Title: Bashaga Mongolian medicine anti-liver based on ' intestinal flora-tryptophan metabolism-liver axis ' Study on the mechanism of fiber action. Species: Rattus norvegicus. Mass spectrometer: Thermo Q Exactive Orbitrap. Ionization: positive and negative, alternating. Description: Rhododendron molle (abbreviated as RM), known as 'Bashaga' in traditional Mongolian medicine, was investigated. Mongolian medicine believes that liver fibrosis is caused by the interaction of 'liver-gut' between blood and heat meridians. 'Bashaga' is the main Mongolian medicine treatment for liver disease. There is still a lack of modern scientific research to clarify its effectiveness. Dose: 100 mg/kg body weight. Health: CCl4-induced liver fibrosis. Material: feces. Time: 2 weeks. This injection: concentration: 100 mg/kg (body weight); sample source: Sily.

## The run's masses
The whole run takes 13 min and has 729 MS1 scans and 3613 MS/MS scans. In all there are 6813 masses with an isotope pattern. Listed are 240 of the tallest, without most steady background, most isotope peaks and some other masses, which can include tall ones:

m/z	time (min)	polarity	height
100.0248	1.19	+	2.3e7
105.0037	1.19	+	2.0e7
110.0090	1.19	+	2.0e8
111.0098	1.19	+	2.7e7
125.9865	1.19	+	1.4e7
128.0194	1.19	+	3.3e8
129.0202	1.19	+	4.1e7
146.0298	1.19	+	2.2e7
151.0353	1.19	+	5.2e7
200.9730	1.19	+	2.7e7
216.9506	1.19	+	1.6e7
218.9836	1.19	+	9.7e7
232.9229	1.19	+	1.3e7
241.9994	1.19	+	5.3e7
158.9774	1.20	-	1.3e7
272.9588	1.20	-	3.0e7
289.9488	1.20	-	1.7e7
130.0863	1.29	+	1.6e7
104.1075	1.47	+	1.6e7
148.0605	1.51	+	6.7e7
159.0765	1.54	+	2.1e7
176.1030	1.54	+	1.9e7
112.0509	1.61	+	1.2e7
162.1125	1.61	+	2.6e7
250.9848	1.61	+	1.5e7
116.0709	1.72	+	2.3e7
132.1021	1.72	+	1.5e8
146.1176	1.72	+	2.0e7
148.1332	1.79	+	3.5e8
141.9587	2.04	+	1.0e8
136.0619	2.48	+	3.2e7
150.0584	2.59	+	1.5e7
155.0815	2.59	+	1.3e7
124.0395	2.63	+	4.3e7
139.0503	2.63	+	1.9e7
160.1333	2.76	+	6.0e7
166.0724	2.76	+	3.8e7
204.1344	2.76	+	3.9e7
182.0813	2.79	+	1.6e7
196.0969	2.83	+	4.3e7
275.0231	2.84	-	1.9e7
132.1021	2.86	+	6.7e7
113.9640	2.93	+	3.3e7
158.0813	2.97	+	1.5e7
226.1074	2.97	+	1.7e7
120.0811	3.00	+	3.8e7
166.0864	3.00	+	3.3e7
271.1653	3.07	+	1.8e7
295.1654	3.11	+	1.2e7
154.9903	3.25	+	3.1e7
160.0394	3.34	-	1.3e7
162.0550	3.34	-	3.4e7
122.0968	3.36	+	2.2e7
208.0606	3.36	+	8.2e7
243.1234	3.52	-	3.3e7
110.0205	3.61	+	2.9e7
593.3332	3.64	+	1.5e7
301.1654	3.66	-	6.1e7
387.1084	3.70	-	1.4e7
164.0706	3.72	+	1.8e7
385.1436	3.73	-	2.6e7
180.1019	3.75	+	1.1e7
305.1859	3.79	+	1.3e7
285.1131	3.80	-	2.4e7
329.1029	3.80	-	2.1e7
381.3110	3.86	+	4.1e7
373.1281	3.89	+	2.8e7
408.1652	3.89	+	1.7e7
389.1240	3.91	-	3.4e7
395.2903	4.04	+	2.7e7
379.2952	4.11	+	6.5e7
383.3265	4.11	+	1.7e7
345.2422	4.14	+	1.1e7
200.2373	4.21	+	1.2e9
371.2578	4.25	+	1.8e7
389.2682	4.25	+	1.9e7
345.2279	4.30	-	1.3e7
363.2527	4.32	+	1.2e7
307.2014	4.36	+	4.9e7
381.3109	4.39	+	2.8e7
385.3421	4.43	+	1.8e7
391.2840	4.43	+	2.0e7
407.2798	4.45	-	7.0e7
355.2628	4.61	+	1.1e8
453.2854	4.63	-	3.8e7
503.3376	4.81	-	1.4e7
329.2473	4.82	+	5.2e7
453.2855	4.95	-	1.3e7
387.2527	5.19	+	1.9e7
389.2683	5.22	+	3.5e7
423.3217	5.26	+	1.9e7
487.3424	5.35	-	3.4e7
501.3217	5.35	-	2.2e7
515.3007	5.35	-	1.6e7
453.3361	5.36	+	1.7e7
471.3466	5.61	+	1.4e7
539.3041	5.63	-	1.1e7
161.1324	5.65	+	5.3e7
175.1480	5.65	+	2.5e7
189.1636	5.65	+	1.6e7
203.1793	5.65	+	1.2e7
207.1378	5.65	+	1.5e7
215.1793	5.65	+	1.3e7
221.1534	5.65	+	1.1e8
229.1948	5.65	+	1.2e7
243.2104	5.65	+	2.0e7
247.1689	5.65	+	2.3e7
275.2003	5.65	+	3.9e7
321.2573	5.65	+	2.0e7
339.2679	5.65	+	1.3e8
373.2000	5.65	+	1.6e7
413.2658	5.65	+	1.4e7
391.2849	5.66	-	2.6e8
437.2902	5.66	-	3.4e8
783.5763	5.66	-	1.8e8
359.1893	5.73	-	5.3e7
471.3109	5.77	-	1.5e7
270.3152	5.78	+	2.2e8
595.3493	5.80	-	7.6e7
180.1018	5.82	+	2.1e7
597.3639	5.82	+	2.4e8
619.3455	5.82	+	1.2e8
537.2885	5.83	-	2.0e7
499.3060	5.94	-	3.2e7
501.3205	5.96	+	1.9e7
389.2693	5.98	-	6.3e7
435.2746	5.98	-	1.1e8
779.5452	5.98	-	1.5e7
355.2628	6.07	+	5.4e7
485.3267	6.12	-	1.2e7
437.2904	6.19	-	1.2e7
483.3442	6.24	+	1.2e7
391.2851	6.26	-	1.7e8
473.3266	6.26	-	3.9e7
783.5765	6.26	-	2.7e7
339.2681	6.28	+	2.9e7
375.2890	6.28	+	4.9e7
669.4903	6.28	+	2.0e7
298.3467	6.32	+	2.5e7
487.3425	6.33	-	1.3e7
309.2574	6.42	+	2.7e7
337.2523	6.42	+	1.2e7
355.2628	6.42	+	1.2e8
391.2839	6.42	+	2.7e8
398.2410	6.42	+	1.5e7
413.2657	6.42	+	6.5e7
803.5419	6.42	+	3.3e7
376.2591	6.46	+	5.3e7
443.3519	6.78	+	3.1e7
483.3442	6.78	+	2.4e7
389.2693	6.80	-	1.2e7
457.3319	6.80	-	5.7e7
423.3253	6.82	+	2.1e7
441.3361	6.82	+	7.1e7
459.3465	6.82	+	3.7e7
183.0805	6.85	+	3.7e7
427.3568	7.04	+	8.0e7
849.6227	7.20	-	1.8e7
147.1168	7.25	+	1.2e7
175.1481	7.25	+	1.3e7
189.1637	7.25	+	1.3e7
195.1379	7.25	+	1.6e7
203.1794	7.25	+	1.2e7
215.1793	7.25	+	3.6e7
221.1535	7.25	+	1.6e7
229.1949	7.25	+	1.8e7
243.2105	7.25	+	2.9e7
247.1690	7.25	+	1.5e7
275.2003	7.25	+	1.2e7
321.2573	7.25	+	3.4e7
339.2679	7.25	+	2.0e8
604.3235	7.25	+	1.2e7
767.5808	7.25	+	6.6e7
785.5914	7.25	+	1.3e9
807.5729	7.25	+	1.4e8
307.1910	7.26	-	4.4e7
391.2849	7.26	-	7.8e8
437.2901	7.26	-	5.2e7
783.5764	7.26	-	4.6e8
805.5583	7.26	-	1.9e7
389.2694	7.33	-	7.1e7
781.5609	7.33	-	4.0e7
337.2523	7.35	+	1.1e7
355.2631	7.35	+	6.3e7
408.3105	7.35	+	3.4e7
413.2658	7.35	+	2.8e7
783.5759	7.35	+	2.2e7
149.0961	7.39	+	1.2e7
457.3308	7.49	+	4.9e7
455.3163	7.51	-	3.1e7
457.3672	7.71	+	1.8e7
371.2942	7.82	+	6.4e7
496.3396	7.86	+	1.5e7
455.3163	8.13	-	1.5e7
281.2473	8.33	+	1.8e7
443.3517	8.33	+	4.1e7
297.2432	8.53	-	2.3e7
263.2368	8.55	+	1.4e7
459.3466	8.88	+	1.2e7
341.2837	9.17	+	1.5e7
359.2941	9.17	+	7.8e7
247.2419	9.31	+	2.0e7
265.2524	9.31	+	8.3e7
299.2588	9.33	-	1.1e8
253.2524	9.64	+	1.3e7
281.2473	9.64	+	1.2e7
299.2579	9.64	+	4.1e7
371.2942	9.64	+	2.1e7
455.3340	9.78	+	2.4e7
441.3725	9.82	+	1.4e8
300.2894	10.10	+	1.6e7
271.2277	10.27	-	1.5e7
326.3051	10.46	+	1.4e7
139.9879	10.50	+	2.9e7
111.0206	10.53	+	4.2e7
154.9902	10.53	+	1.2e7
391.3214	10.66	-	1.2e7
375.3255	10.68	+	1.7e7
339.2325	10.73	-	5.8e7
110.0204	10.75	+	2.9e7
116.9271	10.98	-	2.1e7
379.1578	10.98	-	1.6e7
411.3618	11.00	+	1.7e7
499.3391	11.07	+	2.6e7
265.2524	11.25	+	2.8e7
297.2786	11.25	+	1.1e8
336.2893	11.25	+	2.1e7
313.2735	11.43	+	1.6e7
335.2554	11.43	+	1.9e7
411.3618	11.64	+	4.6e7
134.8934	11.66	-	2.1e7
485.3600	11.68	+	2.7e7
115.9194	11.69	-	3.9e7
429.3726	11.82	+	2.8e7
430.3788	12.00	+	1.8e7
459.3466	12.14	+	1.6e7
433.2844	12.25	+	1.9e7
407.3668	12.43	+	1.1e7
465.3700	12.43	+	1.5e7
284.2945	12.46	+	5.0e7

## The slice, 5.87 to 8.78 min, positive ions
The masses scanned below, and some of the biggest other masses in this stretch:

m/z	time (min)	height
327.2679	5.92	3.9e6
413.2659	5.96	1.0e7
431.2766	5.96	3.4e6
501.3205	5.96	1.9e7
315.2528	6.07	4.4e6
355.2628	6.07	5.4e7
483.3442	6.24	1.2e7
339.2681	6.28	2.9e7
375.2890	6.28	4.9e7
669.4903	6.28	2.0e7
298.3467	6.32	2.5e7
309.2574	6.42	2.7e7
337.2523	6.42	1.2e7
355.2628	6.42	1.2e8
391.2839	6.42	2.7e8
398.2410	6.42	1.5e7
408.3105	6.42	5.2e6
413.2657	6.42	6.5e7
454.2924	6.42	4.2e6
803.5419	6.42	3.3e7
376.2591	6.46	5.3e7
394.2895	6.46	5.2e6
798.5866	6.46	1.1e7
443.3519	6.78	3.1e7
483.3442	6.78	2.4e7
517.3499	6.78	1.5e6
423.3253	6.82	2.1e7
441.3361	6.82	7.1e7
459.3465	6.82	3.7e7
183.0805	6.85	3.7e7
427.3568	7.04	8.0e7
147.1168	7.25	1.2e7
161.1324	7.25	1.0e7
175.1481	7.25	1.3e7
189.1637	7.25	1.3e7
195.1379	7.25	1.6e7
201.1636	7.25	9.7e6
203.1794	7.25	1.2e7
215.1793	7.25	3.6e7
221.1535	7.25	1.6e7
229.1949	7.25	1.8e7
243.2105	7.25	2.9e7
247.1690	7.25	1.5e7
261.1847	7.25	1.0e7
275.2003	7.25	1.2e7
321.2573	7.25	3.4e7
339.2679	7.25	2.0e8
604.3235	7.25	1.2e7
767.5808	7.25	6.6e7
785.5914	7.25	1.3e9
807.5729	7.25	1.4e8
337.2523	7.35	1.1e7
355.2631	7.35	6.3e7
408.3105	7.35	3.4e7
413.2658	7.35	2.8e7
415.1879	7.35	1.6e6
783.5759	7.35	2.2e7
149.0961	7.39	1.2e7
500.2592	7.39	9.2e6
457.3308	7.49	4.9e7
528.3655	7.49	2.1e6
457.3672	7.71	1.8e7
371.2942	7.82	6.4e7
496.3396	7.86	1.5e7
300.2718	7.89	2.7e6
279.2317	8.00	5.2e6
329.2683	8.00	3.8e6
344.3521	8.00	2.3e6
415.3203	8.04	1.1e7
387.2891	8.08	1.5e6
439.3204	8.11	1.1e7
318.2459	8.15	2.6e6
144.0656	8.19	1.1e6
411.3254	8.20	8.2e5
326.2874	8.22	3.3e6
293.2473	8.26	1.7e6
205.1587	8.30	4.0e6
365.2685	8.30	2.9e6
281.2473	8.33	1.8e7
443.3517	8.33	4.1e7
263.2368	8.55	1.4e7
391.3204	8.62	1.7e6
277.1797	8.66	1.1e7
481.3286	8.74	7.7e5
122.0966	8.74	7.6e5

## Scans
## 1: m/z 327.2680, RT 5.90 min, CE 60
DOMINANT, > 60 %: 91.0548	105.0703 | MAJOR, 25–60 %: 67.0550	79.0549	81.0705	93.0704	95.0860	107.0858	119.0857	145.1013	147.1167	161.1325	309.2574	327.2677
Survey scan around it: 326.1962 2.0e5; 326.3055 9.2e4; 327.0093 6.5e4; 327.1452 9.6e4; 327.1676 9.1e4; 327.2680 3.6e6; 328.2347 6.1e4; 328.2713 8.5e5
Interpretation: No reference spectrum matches. Candidate ion formulas, none certain: C23H35O+ 0.94. Assuming C23H35O+: fragments: 161.1325 C12H17+, 147.1167 C11H15+, 145.1013 C11H13+, 119.0857 C9H11+, 107.0858 C8H11+, 105.0703 C8H9+, 95.0860 C7H11+, 93.0704 C7H9+, 91.0548 C7H7+, 81.0705 C6H9+, 79.0549 C6H7+, 67.0550 C5H7+.

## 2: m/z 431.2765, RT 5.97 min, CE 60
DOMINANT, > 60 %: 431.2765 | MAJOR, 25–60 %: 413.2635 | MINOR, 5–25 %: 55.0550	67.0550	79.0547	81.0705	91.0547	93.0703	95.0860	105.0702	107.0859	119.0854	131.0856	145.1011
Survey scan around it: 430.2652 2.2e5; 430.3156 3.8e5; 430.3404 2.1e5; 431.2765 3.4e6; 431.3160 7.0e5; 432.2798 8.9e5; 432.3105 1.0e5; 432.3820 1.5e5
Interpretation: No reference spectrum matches. No confident formula. Low-mass fragments fit 131.0856 C10H11+, 107.0859 C8H11+, 105.0702 C8H9+, 95.0860 C7H11+, 93.0703 C7H9+, 91.0547 C7H7+, 81.0705 C6H9+, 79.0547 C6H7+, 67.0550 C5H7+. Possible markers: 91.0547 (benzyl or tropylium).

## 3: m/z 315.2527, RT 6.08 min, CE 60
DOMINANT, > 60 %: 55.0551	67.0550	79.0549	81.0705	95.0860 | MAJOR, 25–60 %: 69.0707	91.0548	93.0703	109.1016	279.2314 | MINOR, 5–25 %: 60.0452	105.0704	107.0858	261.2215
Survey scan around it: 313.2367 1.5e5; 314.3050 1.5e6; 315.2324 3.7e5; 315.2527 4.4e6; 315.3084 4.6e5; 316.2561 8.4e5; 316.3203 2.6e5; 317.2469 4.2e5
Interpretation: C18H35O4+; most likely C18H34O4 as [M+H]+. No structure assigned. Class: Fatty Acyls.
Peak assignments:
55.0551 C4H7+
67.0550 C5H7+
69.0707 C5H9+
79.0549 C6H7+
81.0705 C6H9+
91.0548 C7H7+
93.0703 C7H9+
95.0860 C7H11+
105.0704 C8H9+
107.0858 C8H11+
109.1016 C8H13+
261.2215 C18H29O+ (loss of 3 H2O)

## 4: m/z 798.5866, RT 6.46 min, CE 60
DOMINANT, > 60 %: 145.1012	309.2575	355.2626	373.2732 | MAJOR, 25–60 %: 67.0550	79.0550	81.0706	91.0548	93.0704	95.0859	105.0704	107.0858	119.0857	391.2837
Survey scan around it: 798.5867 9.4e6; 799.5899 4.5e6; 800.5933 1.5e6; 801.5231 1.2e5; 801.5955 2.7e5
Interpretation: Ion formula C48H80NO8+; adduct and structure open. Class: Steroids and steroid derivatives. Another ion of the same compound would help confirm this.
Peak assignments:
67.0550 C5H7+
79.0550 C6H7+
81.0706 C6H9+
91.0548 C7H7+
93.0704 C7H9+
95.0859 C7H11+
105.0704 C8H9+
107.0858 C8H11+
119.0857 C9H11+
145.1012 C11H13+

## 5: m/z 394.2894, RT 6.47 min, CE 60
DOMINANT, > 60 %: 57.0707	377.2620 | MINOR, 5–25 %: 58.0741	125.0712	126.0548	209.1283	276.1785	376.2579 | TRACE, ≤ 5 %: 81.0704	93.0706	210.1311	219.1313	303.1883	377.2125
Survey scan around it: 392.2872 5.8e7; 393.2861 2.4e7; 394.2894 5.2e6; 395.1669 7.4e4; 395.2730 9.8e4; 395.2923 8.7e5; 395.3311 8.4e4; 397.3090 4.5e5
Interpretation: Ion formula C21H37N4O3+; adduct and structure open. What was isolated is the M+1 isotope of that ion.

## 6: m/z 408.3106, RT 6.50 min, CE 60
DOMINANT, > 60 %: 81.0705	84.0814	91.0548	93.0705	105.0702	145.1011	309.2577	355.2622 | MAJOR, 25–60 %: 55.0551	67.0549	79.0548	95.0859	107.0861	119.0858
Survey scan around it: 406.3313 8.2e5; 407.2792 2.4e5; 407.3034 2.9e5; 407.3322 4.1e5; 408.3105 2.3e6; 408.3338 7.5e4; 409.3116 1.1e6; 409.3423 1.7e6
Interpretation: Ion formula C24H42NO4+; adduct and structure open. Class: Steroids and steroid derivatives.
Peak assignments:
55.0551 C4H7+
67.0549 C5H7+
79.0548 C6H7+
81.0705 C6H9+
91.0548 C7H7+
93.0705 C7H9+
95.0859 C7H11+
105.0702 C8H9+
107.0861 C8H11+
119.0858 C9H11+
145.1011 C11H13+

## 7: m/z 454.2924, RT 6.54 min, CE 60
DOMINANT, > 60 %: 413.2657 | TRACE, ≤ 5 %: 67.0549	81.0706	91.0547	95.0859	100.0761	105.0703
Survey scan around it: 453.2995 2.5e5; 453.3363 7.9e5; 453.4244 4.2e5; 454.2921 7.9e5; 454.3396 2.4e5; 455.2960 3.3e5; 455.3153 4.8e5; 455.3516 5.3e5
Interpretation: Ion formula probably C26H41NNaO4+. Another ion of the same compound would help confirm this.

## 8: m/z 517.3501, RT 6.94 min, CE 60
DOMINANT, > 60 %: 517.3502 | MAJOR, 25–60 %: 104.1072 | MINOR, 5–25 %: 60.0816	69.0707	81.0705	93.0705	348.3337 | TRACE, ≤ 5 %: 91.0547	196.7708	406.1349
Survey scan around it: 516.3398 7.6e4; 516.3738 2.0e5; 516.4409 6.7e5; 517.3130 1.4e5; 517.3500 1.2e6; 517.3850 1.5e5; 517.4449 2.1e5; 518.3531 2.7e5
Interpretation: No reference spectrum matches. No confident formula. Low-mass fragments fit 104.1072 C5H14NO+, 93.0705 C7H9+, 91.0547 C7H7+, 81.0705 C6H9+. Possible markers: 104.1072 (choline).

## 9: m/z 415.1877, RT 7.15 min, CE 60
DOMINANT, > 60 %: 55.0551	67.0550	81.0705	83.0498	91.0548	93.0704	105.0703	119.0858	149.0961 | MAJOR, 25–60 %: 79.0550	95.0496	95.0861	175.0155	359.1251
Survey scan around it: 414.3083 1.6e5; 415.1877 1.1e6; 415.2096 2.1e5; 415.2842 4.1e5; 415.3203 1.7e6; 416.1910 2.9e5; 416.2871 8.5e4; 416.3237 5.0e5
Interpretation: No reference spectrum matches. No confident formula. Low-mass fragments fit 119.0858 C9H11+, 105.0703 C8H9+, 95.0861 C7H11+, 95.0496 C6H7O+, 93.0704 C7H9+, 91.0548 C7H7+, 83.0498 C5H7O+, 81.0705 C6H9+, 79.0550 C6H7+. Possible markers: 91.0548 (benzyl or tropylium). The spectrum may be mixed.

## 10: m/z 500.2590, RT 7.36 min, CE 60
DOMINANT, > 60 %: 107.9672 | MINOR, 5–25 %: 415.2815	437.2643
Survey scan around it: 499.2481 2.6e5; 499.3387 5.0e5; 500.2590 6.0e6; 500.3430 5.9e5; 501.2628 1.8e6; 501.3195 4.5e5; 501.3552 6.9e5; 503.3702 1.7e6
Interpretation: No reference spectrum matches. Candidate ion formulas, none certain: C25H43NO5PS+ 0.12.

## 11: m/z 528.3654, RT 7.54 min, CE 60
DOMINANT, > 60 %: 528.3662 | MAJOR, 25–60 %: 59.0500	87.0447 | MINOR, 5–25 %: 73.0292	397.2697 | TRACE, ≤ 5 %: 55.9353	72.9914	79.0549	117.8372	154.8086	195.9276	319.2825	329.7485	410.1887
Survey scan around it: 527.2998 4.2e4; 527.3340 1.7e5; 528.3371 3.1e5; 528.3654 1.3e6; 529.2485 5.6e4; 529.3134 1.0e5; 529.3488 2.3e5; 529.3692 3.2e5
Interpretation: C30H51NNaO5+; most likely C30H51NO5 as [M+Na]+. No structure assigned. Another ion of the same compound would help confirm this.
Peak assignments:
59.0500 C3H7O+
72.9914 C2HO3+
73.0292 C3H5O2+
79.0549 C6H7+
87.0447 C4H7O2+
528.3662 precursor

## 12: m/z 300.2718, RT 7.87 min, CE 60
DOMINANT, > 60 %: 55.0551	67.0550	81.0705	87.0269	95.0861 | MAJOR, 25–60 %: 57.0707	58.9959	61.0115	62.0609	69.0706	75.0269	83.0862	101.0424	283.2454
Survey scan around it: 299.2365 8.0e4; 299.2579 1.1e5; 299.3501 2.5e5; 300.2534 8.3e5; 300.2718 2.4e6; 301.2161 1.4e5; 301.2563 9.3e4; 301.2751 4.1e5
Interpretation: C18H38NS+; most likely C18H37NS as [M+H]+. No structure assigned.
Peak assignments:
55.0551 C4H7+
57.0707 C4H9+
58.9959 C2H3S+
61.0115 C2H5S+
67.0550 C5H7+
69.0706 C5H9+
75.0269 C3H7S+
81.0705 C6H9+
83.0862 C6H11+
87.0269 C4H7S+
95.0861 C7H11+
101.0424 C5H9S+

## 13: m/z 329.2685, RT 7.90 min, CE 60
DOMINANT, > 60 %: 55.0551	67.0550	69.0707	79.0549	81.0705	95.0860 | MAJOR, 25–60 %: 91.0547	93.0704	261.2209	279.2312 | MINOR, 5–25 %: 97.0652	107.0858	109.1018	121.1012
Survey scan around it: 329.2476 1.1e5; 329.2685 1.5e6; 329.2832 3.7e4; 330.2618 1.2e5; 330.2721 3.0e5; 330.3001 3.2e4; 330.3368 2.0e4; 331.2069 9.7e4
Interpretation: C19H37O4+; most likely C19H36O4 as [M+H]+. No structure assigned.
Peak assignments:
55.0551 C4H7+
67.0550 C5H7+
69.0707 C5H9+
79.0549 C6H7+
81.0705 C6H9+
91.0547 C7H7+
93.0704 C7H9+
95.0860 C7H11+
97.0652 C6H9O+
107.0858 C8H11+
109.1018 C8H13+
121.1012 C9H13+

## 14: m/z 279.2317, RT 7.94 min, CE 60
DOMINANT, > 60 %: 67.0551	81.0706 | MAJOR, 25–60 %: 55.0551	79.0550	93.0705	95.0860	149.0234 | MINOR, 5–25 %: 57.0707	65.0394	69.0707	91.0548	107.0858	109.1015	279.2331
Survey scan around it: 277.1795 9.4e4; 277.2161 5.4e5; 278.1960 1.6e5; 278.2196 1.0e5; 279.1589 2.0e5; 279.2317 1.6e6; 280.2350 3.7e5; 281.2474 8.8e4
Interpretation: Tentatively the lipid FA 18:2;O (C18H32O3, [M+H-H2O]+).
Peak assignments:
55.0551 C4H7+
57.0707 C4H9+
65.0394 C5H5+
67.0551 C5H7+
69.0707 C5H9+
79.0550 C6H7+
81.0706 C6H9+
91.0548 C7H7+
93.0705 C7H9+
95.0860 C7H11+
107.0858 C8H11+
109.1015 C8H13+
279.2331 precursor

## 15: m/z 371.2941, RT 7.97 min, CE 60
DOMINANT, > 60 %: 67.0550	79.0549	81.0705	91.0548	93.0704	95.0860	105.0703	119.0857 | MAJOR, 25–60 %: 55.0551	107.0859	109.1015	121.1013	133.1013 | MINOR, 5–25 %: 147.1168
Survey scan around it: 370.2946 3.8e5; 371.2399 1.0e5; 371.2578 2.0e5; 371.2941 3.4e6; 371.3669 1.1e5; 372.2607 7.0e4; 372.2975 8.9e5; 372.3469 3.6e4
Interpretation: Level 3: related to the [M+H]+ ion of Ergosterol peroxide, CC(C)C(C)C=CC(C)C1CCC2C1(C)CCC1C23C=CC2(CC(O)CCC12C)OO3, with -C3H6O (-58.0419 Da). (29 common, 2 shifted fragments) So [M+H]+ of C25H38O2. The scaffold is a hypothesis.
Peak assignments:
55.0551 C4H7+
67.0550 C5H7+
79.0549 C6H7+
81.0705 C6H9+
91.0548 C7H7+
93.0704 C7H9+
95.0860 C7H11+
105.0703 C8H9+
107.0859 C8H11+
109.1015 C8H13+
119.0857 C9H11+
121.1013 C9H13+
133.1013 C10H13+
147.1168 C11H15+

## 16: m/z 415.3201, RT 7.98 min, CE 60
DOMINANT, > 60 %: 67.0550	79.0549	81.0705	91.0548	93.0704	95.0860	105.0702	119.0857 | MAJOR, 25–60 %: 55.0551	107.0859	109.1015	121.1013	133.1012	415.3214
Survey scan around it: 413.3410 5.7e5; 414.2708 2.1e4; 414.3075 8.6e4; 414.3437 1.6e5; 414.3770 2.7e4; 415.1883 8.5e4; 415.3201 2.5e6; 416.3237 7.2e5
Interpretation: Level 3: related to the [M+H]+ ion of Enoxolone, CC1(C(=O)O)CCC2(C)CCC3(C)C(=C2C1)CC(=O)C1C2(C)CCC(O)C(C)(C)C2CCC13C, with -C3H4O (-56.0262 Da). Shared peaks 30, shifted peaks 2. That gives C27H42O3 ([M+H]+). The scaffold is a hypothesis.
Peak assignments:
55.0551 C4H7+
67.0550 C5H7+
79.0549 C6H7+
81.0705 C6H9+
91.0548 C7H7+
93.0704 C7H9+
95.0860 C7H11+
105.0702 C8H9+
107.0859 C8H11+
109.1015 C8H13+
119.0857 C9H11+
121.1013 C9H13+
133.1012 C10H13+
415.3214 precursor

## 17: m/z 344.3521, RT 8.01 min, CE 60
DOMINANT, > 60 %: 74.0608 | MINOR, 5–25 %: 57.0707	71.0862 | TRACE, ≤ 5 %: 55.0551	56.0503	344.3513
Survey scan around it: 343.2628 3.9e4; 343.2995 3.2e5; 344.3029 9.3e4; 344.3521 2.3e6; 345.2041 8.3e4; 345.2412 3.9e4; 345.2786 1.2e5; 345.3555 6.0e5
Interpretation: C21H46NO2+; most likely C21H45NO2 as [M+H]+. No structure assigned.
Candidates for C21H45NO2 [M+H]+, with the chance of each:
1-amino-3-octadecoxypropan-2-ol, CCCCCCCCCCCCCCCCCCOCC(O)CN, p=0.10
2-amino-3-octadecoxypropan-1-ol, CCCCCCCCCCCCCCCCCCOCC(N)CO, p=0.04
something else, p=0.86
Peak assignments:
56.0503 C3H6N+
57.0707 C4H9+
71.0862 C5H11+
74.0608 C3H8NO+
344.3513 precursor

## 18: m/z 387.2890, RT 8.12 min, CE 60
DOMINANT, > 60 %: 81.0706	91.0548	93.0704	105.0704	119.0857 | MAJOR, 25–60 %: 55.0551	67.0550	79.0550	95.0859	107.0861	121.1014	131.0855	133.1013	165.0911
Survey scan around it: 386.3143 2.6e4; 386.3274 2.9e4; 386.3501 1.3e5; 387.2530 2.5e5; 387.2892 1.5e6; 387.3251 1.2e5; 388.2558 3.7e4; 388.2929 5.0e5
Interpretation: Ion formula C25H39O3+; adduct and structure open.
Peak assignments:
55.0551 C4H7+
67.0550 C5H7+
79.0550 C6H7+
81.0706 C6H9+
91.0548 C7H7+
93.0704 C7H9+
95.0859 C7H11+
105.0704 C8H9+
107.0861 C8H11+
119.0857 C9H11+
121.1014 C9H13+
131.0855 C10H11+
133.1013 C10H13+
165.0911 C10H13O2+

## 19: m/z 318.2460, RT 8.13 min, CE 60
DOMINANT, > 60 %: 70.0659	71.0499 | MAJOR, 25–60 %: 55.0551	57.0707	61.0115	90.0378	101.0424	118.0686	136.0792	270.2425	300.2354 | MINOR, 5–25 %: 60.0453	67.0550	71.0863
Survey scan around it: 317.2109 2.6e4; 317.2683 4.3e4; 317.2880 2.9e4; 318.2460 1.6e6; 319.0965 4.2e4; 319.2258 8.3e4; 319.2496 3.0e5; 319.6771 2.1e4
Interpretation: C17H36NO2S+; most likely C17H35NO2S as [M+H]+. No structure assigned.
Candidates for C17H35NO2S [M+H]+, with the chance of each:
N-(1-hydroxy-4-methylsulfanylbutan-2-yl)dodecanamide, CCCCCCCCCCCC(=O)NC(CO)CCSC, p=0.23
something else, p=0.77
Peak assignments:
55.0551 C4H7+
57.0707 C4H9+
60.0453 C2H6NO+
61.0115 C2H5S+
67.0550 C5H7+
70.0659 C4H8N+
71.0499 C4H7O+
71.0863 C5H11+
90.0378 C3H8NS+
101.0424 C5H9S+
118.0686 C5H12NS+
136.0792 C5H14NOS+

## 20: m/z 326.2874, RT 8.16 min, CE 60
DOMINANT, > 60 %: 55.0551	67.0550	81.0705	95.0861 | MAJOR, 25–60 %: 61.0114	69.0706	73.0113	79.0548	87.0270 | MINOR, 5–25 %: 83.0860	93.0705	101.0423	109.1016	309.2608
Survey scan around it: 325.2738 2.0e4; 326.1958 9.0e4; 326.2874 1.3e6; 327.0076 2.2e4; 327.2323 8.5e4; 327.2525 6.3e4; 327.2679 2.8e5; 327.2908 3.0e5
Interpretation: C20H40NS+; most likely C20H39NS as [M+H]+. No structure assigned.
Candidates for C20H39NS [M+H]+, with the chance of each:
CCCCCCCCC=CCCCCCCCC1NCCS1 (in silico), p=0.16
something else, p=0.84
Peak assignments:
55.0551 C4H7+
61.0114 C2H5S+
67.0550 C5H7+
69.0706 C5H9+
73.0113 C3H5S+
79.0548 C6H7+
81.0705 C6H9+
83.0860 C6H11+
87.0270 C4H7S+
93.0705 C7H9+
95.0861 C7H11+
101.0423 C5H9S+
109.1016 C8H13+

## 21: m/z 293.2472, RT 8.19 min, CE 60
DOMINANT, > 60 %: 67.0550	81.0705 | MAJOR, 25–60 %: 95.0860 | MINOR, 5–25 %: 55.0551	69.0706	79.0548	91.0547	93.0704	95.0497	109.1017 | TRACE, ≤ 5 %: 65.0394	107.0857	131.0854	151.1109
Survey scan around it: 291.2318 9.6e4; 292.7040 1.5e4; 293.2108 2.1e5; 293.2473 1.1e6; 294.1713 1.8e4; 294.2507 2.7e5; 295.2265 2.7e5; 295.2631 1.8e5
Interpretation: Ion formula C19H33O2+; adduct and structure open. Class: Fatty Acyls.
Peak assignments:
55.0551 C4H7+
65.0394 C5H5+
67.0550 C5H7+
69.0706 C5H9+
79.0548 C6H7+
81.0705 C6H9+
91.0547 C7H7+
93.0704 C7H9+
95.0497 C6H7O+
95.0860 C7H11+
107.0857 C8H11+
109.1017 C8H13+
131.0854 C10H11+

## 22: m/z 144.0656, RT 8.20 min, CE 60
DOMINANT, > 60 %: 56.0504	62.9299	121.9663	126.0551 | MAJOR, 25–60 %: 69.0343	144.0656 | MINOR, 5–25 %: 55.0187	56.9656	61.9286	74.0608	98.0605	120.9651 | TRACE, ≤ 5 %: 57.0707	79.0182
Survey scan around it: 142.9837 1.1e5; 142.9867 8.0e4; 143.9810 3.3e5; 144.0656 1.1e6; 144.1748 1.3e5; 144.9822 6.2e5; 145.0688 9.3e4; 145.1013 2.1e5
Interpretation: Ion formula C6H10NO3+; adduct and structure open.
Peak assignments:
55.0187 C3H3O+ (loss of C3H7NO2)
56.0504 C3H6N+ (loss of C3H4O3)
69.0343 C4H5O+ (loss of C2H5NO2)
74.0608 C3H8NO+ (loss of C3H2O2)
79.0182 C5H3O+
98.0605 C5H8NO+ (loss of CH2O2)
126.0551 C6H8NO2+ (loss of H2O)
144.0656 precursor

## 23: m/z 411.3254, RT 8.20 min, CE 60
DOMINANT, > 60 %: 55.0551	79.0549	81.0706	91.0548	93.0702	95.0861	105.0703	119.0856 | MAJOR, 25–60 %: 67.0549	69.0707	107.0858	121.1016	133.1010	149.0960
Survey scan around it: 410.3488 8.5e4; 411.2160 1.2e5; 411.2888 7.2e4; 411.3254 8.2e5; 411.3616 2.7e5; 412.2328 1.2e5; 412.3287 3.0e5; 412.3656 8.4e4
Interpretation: Ion formula C28H43O2+; adduct and structure open.
Peak assignments:
55.0551 C4H7+
67.0549 C5H7+
69.0707 C5H9+
79.0549 C6H7+
81.0706 C6H9+
91.0548 C7H7+
93.0702 C7H9+
95.0861 C7H11+
105.0703 C8H9+
107.0858 C8H11+
119.0856 C9H11+
121.1016 C9H13+
133.1010 C10H13+
149.0960 C10H13O+

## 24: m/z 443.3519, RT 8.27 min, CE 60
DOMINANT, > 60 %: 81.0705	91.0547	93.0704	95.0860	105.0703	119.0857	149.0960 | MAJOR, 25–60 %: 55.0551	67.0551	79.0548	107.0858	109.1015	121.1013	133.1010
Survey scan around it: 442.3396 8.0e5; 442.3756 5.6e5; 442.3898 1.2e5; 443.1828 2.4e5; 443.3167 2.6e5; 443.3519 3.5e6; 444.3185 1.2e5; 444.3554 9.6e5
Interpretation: C29H47O3+; most likely C29H46O3 as [M+H]+. No structure assigned.
Peak assignments:
55.0551 C4H7+
67.0551 C5H7+
79.0548 C6H7+
81.0705 C6H9+
91.0547 C7H7+
93.0704 C7H9+
95.0860 C7H11+
105.0703 C8H9+
107.0858 C8H11+
109.1015 C8H13+
119.0857 C9H11+
121.1013 C9H13+
133.1010 C10H13+
149.0960 C10H13O+

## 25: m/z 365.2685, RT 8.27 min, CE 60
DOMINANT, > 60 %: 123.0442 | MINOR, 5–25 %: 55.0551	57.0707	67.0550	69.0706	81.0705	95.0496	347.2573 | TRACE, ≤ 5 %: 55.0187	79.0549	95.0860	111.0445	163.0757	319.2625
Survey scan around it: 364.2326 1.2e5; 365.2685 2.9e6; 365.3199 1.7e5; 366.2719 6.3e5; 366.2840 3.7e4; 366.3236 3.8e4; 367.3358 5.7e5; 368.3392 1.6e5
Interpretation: Ion formula C22H37O4+; adduct and structure open. Class: Fatty Acyls.
Peak assignments:
55.0551 C4H7+
57.0707 C4H9+
67.0550 C5H7+
69.0706 C5H9+
81.0705 C6H9+
95.0496 C6H7O+
95.0860 C7H11+
111.0445 C6H7O2+
123.0442 C7H7O2+

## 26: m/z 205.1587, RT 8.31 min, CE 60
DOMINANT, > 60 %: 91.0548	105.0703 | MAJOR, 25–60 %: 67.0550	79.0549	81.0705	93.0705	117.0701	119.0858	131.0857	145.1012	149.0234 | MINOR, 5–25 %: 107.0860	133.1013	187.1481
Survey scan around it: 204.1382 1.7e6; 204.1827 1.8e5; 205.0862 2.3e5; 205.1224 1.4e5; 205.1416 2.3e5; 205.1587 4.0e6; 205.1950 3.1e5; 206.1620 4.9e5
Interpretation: Ion formula C14H21O+; adduct and structure open.
Peak assignments:
67.0550 C5H7+
79.0549 C6H7+
81.0705 C6H9+
91.0548 C7H7+
93.0705 C7H9+
105.0703 C8H9+
107.0860 C8H11+ (loss of C6H10O)
117.0701 C9H9+ (loss of C5H12O)
119.0858 C9H11+ (loss of C5H10O)
131.0857 C10H11+ (loss of C4H10O)
133.1013 C10H13+ (loss of C4H8O)
145.1012 C11H13+ (loss of C3H8O)
187.1481 C14H19+ (loss of H2O)

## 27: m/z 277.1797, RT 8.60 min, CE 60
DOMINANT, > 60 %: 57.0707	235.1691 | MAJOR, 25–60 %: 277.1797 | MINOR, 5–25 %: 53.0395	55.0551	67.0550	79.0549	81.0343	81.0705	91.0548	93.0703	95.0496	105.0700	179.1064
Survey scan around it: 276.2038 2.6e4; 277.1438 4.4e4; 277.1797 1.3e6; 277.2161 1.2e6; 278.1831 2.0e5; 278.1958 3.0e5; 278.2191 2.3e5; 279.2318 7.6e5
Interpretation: Ion formula C17H25O3+; adduct and structure open.
Peak assignments:
53.0395 C4H5+
55.0551 C4H7+
57.0707 C4H9+
67.0550 C5H7+
79.0549 C6H7+
81.0343 C5H5O+
81.0705 C6H9+
91.0548 C7H7+
93.0703 C7H9+
95.0496 C6H7O+
105.0700 C8H9+
277.1797 precursor

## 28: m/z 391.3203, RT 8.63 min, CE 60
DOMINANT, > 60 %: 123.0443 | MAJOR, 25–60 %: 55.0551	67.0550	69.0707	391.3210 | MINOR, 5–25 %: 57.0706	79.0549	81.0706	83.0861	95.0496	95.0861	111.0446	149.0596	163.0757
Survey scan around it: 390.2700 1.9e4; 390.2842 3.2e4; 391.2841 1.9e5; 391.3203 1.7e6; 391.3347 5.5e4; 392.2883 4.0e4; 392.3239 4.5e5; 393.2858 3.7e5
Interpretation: C25H43O3+; most likely C25H42O3 as [M+H]+. No structure assigned.
Peak assignments:
55.0551 C4H7+
57.0706 C4H9+
67.0550 C5H7+
69.0707 C5H9+
79.0549 C6H7+
81.0706 C6H9+
83.0861 C6H11+
95.0496 C6H7O+
95.0861 C7H11+
111.0446 C6H7O2+
123.0443 C7H7O2+
149.0596 C9H9O2+
163.0757 C10H11O2+
391.3210 precursor

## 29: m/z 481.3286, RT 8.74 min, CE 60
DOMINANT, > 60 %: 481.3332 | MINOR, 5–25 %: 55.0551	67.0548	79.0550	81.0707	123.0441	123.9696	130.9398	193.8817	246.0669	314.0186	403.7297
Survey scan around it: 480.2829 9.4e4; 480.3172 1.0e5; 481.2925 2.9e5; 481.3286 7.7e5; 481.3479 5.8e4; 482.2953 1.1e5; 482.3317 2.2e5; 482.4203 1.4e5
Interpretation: C29H46NaO4+; most likely C29H46O4 as [M+Na]+. No structure assigned. Another ion of the same compound would help confirm this.
Peak assignments:
55.0551 C4H7+
67.0548 C5H7+
79.0550 C6H7+
81.0707 C6H9+
123.0441 C7H7O2+
481.3332 precursor

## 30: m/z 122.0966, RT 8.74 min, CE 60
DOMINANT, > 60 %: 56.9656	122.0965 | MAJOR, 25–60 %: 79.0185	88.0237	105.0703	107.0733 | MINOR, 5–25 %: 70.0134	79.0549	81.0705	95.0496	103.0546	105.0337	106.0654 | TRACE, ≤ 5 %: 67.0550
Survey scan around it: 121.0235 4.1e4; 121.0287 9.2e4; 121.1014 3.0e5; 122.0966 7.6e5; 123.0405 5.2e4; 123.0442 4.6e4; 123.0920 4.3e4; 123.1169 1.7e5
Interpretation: Ion formula probably C8H12N+. The call may need more than this one scan. Much of the strong signal is not assigned to this ion.

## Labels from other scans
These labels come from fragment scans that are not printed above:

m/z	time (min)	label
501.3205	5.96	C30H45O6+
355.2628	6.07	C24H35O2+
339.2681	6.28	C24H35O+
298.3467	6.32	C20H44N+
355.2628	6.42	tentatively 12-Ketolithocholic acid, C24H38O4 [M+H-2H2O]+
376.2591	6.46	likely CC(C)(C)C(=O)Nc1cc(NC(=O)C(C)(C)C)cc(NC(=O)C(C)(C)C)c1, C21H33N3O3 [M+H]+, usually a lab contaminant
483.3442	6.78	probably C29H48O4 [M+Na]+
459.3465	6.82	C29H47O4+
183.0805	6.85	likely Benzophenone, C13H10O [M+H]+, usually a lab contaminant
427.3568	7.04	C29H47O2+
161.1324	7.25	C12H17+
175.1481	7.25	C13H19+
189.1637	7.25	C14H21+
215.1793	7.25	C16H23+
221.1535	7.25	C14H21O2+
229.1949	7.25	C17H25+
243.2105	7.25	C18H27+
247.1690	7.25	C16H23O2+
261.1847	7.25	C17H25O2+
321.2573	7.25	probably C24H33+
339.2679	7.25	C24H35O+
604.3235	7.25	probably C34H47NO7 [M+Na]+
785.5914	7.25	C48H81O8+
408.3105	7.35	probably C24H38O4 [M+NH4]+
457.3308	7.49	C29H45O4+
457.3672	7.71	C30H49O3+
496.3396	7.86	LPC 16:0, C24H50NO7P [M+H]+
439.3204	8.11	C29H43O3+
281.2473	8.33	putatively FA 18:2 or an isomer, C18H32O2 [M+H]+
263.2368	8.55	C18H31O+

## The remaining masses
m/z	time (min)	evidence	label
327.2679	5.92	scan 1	unknown
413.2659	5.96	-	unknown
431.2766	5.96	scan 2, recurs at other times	unknown (perhaps background, or a peak's tail)
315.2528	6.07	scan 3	probably C18H34O4 [M+H]+
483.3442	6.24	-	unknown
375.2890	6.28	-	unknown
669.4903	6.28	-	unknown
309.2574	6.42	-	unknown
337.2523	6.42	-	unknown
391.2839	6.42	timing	probably [M+H]+ of the molecule that gives 355.2628 (tentatively 12-Ketolithocholic acid)
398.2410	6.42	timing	probably [M+Na]+ of the molecule that gives 376.2591 (C21H33N3O3), usually a lab contaminant
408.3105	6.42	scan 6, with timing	probably [M+NH4]+ of the molecule that gives 355.2628 (tentatively 12-Ketolithocholic acid)
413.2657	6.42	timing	probably [M+Na]+ of the molecule that gives 355.2628 (tentatively 12-Ketolithocholic acid)
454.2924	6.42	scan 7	tentatively C26H41NNaO4+
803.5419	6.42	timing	probably [2M+Na]+ of the molecule that gives 355.2628 (tentatively 12-Ketolithocholic acid)
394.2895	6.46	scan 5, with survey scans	probably an isotope peak of 391.2839
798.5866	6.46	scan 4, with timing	probably [2M+NH4]+ of the molecule that gives 355.2628 (tentatively 12-Ketolithocholic acid)
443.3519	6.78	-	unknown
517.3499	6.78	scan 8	unknown
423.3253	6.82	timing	probably [M+H-2H2O]+ of the molecule that gives 459.3465 (C29H46O4)
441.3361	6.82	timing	probably [M+H-H2O]+ of the molecule that gives 459.3465 (C29H46O4)
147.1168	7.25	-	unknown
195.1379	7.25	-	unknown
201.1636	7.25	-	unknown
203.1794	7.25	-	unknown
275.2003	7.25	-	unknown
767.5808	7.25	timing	probably [M+H-H2O]+ of the molecule that gives 785.5914 (C48H80O8)
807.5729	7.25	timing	probably [M+Na]+ of the molecule that gives 785.5914 (C48H80O8)
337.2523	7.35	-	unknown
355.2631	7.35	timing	probably [M+H-2H2O]+ of the molecule that gives 408.3105 (C24H38O4)
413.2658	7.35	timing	probably [M+Na]+ of the molecule that gives 408.3105 (C24H38O4)
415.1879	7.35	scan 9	unknown
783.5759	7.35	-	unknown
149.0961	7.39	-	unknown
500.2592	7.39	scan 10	unknown
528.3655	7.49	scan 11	probably C30H51NO5 [M+Na]+
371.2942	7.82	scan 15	probably C25H38O2 [M+H]+
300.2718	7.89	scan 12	probably C18H37NS [M+H]+
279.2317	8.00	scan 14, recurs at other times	tentatively FA 18:2;O, C18H32O3 [M+H-H2O]+ (perhaps background, or a peak's tail)
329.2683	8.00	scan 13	probably C19H36O4 [M+H]+
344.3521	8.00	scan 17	probably C21H45NO2 [M+H]+
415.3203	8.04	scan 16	probably C27H42O3 [M+H]+
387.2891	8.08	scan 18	C25H39O3+
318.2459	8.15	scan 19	probably C17H35NO2S [M+H]+
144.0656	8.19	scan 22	C6H10NO3+
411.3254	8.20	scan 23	C28H43O2+
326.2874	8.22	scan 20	probably C20H39NS [M+H]+
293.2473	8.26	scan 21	C19H33O2+
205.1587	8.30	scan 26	C14H21O+
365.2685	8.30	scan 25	C22H37O4+
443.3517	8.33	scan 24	probably C29H46O3 [M+H]+
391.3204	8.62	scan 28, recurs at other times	probably C25H42O3 [M+H]+ (perhaps background, or a peak's tail)
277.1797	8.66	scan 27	C17H25O3+
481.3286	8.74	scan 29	probably C29H46O4 [M+Na]+
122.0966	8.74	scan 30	tentatively C8H12N+ (the spectrum may be mixed)

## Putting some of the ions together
- At 6.42 min, 6 masses probably come from one molecule, tentatively 12-Ketolithocholic acid (C24H38O4): 355.2628 [M+H-2H2O]+, 391.2839 [M+H]+, 413.2657 [M+Na]+, 408.3105 [M+NH4]+, 803.5419 [2M+Na]+ and 798.5866 [2M+NH4]+.
- At 6.46 min, 2 masses probably come from one molecule, likely CC(C)(C)C(=O)Nc1cc(NC(=O)C(C)(C)C)cc(NC(=O)C(C)(C)C)c1 (C21H33N3O3), usually a lab contaminant: 376.2591 [M+H]+ and 398.2410 [M+Na]+.
- At 6.82 min, 3 masses probably come from one molecule, C29H46O4: 459.3465 [M+H]+, 441.3361 [M+H-H2O]+ and 423.3253 [M+H-2H2O]+.
- At 7.25 min, 3 masses probably come from one molecule, C48H80O8: 785.5914 [M+H]+, 807.5729 [M+Na]+ and 767.5808 [M+H-H2O]+.
- At 7.35 min, 3 masses probably come from one molecule, C24H38O4: 408.3105 [M+NH4]+, 413.2658 [M+Na]+ and 355.2631 [M+H-2H2O]+.